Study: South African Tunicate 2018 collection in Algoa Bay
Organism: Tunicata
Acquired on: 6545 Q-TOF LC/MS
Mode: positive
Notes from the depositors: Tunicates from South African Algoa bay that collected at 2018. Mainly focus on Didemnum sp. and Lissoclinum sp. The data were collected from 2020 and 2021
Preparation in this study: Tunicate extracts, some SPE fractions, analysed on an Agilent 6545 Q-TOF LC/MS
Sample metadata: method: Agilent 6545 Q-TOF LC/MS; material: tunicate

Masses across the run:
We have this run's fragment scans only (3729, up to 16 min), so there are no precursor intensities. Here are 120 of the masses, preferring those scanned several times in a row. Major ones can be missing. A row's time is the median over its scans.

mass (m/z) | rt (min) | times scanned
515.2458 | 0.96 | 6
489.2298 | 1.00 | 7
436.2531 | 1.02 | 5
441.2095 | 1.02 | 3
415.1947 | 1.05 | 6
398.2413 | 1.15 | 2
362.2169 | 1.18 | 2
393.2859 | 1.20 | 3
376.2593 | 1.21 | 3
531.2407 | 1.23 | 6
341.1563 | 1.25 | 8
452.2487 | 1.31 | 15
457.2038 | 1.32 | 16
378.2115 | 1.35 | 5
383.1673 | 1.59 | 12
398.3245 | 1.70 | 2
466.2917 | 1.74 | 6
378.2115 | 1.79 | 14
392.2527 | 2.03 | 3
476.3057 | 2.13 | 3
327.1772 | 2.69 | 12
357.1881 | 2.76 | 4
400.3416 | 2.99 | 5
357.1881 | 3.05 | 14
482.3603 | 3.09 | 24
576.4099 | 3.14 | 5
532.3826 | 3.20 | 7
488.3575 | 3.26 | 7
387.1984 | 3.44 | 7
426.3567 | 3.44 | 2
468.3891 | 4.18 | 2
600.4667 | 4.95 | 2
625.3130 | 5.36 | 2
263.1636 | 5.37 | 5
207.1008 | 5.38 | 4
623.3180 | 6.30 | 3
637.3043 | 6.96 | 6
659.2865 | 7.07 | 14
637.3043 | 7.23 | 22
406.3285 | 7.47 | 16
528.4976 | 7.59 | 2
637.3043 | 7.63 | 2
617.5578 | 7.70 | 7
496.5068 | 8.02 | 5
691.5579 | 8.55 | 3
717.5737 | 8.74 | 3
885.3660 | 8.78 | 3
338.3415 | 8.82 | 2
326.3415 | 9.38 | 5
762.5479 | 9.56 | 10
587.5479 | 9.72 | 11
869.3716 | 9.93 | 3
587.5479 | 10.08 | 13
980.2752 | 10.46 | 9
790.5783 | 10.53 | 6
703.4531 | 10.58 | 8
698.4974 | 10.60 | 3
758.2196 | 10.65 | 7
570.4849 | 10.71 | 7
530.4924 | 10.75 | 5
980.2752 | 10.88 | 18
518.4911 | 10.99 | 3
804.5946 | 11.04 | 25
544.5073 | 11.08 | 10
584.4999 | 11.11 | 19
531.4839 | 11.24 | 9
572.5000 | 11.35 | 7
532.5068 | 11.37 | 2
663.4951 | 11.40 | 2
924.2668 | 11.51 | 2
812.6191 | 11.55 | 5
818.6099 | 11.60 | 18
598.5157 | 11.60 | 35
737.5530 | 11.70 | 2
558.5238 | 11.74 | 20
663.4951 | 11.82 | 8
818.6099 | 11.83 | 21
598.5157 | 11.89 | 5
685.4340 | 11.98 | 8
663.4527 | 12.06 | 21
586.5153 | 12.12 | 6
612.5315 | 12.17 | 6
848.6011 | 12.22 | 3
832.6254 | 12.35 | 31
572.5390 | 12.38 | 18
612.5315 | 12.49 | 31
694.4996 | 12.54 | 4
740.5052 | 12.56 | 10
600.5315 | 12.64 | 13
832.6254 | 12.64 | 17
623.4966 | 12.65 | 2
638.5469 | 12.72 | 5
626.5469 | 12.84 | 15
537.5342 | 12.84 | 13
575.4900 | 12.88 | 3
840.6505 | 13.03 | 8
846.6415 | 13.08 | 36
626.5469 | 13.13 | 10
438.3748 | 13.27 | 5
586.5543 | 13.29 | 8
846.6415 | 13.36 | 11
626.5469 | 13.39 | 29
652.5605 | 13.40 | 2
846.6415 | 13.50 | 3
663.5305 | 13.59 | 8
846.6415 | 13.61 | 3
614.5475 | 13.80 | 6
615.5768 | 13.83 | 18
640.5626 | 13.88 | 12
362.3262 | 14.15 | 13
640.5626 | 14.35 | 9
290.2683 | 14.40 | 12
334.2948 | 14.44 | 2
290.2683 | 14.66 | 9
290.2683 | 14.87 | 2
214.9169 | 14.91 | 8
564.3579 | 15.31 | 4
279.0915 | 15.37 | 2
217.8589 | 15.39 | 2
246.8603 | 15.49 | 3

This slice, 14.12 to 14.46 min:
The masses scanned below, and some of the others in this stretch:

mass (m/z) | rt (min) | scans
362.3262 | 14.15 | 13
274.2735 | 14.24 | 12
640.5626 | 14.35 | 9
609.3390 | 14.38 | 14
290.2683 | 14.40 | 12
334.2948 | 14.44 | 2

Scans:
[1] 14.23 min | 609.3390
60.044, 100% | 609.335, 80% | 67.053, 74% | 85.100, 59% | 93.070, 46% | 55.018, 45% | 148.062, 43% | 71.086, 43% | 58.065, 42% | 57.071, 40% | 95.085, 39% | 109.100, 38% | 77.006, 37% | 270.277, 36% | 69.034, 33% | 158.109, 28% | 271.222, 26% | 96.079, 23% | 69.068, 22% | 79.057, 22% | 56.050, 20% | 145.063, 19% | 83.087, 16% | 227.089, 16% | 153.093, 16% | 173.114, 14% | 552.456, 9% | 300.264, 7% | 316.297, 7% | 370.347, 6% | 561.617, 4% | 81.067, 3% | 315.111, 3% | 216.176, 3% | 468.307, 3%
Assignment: Fragments with one fitting formula: 95.085 C7H11+, 93.070 C7H9+, 71.086 C5H11+, 69.034 C4H5O+, 60.044 C2H6NO+, 58.065 C3H8N+, 57.071 C4H9+, 56.050 C3H6N+, 55.018 C3H3O+.

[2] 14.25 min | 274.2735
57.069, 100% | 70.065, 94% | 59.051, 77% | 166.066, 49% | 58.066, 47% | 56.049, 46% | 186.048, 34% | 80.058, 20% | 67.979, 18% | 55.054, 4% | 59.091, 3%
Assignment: [M+H]+ of C16H35NO2; a weak lead is Lauryldiethanolamine, CCCCCCCCCCCCN(CCO)CCO or something close to it.

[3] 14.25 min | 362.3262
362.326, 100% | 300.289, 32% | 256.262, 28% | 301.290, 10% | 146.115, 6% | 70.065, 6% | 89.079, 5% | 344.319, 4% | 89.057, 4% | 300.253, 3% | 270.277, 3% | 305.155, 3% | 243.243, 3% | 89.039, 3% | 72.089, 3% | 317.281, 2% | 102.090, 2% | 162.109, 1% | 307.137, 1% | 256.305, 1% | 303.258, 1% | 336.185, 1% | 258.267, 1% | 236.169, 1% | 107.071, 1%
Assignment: Ion formula C20H44NO4+; adduct and structure open. This scan alone may not settle the call.

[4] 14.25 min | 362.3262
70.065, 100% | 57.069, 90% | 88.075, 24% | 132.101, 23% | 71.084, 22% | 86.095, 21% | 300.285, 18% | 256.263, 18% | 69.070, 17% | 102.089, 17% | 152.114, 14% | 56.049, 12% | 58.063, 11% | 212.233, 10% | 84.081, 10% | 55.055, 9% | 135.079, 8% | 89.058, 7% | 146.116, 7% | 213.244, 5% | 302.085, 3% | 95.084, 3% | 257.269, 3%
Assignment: Best ion formula, uncertain: C20H44NO4+. This scan alone may not settle the call. Estimated probability 0.89.
Assigned peaks: 56.049 = C3H6N+; 57.069 = C4H9+; 69.070 = C5H9+; 70.065 = C4H8N+; 84.081 = C5H10N+; 88.075 = C4H10NO+; 256.263 = C16H34NO+

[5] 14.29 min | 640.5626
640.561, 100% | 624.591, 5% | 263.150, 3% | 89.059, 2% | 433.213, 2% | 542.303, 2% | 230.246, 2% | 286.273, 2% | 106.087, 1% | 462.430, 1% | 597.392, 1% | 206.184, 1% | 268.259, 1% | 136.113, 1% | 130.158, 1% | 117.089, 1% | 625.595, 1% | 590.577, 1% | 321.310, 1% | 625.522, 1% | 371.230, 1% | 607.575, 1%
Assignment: Fragments with one fitting formula: 130.158 C8H20N+, 106.087 C4H12NO2+, 89.059 C4H9O2+. Often a marker: 89.059 (polyethylene glycol unit); isomers are possible.

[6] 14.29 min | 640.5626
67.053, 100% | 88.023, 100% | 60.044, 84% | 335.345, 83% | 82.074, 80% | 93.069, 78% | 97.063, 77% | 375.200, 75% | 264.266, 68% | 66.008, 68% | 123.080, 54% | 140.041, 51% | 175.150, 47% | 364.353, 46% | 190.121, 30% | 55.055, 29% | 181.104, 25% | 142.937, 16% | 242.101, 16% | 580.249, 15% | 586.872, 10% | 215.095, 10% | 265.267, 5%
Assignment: Fragments with one fitting formula: 93.069 C7H9+, 60.044 C2H6NO+, 55.055 C4H7+.

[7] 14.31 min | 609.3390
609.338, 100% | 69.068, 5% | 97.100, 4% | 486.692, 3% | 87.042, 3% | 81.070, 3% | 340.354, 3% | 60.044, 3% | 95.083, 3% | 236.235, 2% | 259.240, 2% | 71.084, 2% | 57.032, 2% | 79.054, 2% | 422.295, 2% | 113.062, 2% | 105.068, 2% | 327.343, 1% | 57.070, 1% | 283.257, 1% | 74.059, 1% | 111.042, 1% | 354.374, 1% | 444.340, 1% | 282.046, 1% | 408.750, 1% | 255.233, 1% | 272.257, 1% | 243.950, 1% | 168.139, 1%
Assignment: Best ion formula, uncertain: C34H50NaO8+.

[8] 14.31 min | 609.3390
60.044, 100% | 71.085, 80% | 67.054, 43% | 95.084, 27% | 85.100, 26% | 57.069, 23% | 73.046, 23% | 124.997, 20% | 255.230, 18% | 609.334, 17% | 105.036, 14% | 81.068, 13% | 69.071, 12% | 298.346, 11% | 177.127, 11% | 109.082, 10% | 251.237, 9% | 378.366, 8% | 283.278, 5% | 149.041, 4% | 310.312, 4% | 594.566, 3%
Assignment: Best ion formula, uncertain: C34H50NaO8+. This scan alone may not settle the call.

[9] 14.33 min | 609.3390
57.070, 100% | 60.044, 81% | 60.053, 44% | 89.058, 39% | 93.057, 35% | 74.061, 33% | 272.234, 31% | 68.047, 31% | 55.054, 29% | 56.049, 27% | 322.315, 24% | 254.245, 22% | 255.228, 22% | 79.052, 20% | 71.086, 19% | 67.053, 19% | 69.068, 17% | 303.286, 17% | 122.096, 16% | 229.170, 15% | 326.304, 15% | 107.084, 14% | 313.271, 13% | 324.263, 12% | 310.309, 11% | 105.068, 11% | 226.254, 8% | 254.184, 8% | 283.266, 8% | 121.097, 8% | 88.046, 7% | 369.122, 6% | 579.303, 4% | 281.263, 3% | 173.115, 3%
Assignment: Best ion formula, uncertain: C34H50NaO8+. This scan alone may not settle the call. Much of the strong signal is not assigned to this ion.

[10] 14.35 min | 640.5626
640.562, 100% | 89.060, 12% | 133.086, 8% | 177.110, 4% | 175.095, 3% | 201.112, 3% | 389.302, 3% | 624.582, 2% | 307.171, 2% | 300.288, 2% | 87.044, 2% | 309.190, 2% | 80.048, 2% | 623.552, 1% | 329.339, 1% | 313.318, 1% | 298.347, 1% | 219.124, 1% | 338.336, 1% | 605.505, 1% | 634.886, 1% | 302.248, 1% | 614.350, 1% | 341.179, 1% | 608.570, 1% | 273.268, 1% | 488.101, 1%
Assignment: Fragments with one fitting formula: 89.060 C4H9O2+, 87.044 C4H7O2+. Often a marker: 89.060 (polyethylene glycol unit); isomers are possible.

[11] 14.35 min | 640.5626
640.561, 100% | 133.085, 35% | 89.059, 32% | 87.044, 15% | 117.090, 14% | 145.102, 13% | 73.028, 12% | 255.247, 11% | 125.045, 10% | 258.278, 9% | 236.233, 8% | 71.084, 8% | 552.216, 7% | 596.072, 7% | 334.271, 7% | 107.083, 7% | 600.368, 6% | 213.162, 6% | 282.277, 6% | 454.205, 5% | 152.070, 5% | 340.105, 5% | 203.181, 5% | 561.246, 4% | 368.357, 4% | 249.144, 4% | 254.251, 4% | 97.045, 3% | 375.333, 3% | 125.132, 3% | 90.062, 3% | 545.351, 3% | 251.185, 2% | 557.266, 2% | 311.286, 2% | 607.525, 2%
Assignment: Fragments with one fitting formula: 145.102 C11H13+, 125.132 C9H17+, 89.059 C4H9O2+, 87.044 C4H7O2+, 73.028 C3H5O2+. Often a marker: 89.059 (polyethylene glycol unit); isomers are possible.

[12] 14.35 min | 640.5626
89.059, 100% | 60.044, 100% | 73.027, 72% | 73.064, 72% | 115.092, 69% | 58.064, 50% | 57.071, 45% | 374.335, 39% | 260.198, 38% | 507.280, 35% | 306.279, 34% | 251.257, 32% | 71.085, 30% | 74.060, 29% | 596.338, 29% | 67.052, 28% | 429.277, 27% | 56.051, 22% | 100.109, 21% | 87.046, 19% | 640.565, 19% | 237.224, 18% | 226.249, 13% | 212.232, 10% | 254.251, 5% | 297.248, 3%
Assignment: Fragments with one fitting formula: 89.059 C4H9O2+, 74.060 C3H8NO+, 71.085 C5H11+, 60.044 C2H6NO+. Often a marker: 89.059 (polyethylene glycol unit); isomers are possible.

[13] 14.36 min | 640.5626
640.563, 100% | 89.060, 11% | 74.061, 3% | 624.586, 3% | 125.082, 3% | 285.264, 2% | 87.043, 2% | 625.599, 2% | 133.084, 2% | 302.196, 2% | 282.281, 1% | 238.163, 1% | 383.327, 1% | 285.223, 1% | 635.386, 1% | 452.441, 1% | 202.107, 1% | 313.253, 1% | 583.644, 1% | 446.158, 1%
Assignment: Fragments with one fitting formula: 125.082 C5H9N4+, 89.060 C4H9O2+, 74.061 C3H8NO+. Often a marker: 89.060 (polyethylene glycol unit); isomers are possible.

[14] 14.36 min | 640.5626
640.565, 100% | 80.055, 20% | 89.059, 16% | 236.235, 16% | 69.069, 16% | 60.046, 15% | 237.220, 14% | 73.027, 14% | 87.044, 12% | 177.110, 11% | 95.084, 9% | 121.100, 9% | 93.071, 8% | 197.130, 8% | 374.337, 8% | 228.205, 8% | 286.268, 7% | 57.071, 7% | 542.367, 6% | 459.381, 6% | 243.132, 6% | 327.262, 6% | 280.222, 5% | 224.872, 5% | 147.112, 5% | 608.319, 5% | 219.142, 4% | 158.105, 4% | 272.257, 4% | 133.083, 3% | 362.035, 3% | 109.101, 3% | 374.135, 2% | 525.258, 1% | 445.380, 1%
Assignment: Fragments with one fitting formula: 147.112 C6H15N2O2+, 109.101 C8H13+, 89.059 C4H9O2+, 87.044 C4H7O2+, 69.069 C5H9+. Often a marker: 89.059 (polyethylene glycol unit); isomers are possible.

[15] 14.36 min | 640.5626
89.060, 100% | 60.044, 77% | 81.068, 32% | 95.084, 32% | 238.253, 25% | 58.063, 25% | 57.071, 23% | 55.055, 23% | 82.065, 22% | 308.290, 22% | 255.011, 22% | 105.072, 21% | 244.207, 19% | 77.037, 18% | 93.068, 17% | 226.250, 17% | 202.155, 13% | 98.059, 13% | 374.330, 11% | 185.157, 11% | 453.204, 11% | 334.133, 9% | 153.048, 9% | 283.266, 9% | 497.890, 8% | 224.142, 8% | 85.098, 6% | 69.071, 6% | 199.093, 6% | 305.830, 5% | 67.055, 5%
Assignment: Fragments with one fitting formula: 89.060 C4H9O2+, 82.065 C5H8N+, 69.071 C5H9+, 60.044 C2H6NO+, 55.055 C4H7+. Often a marker: 89.060 (polyethylene glycol unit); isomers are possible.

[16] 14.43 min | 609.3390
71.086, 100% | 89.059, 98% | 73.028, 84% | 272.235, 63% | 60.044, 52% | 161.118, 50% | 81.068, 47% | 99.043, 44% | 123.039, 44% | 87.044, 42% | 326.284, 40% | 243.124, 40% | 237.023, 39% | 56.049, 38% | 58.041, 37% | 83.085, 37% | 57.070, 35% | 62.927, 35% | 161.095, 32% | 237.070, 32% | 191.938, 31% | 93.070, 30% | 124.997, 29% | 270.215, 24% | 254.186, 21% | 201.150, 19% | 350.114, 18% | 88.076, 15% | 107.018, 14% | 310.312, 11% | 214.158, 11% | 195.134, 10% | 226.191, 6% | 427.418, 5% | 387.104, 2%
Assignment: Best ion formula, uncertain: C34H50NaO8+. This scan alone may not settle the call. Estimated probability 0.71.
Assigned peaks: 57.070 = C4H9+; 71.086 = C5H11+; 73.028 = C3H5O2+; 83.085 = C6H11+; 87.044 = C4H7O2+; 93.070 = C7H9+; 161.118 = C8H17O3+; 350.114 = C19H19NaO5+•

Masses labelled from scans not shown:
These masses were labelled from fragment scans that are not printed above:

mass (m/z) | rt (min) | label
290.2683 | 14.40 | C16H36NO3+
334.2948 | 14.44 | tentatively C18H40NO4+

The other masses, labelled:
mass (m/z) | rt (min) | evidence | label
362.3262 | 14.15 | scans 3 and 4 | probably C20H44NO4+
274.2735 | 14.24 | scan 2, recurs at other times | tentatively Lauryldiethanolamine or an isomer, C16H35NO2 [M+H]+, usually a lab contaminant (perhaps background, or a peak's tail)
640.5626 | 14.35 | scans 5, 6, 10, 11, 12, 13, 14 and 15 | not assigned
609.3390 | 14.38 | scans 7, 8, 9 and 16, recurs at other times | tentatively C34H50NaO8+ (perhaps background, or a peak's tail)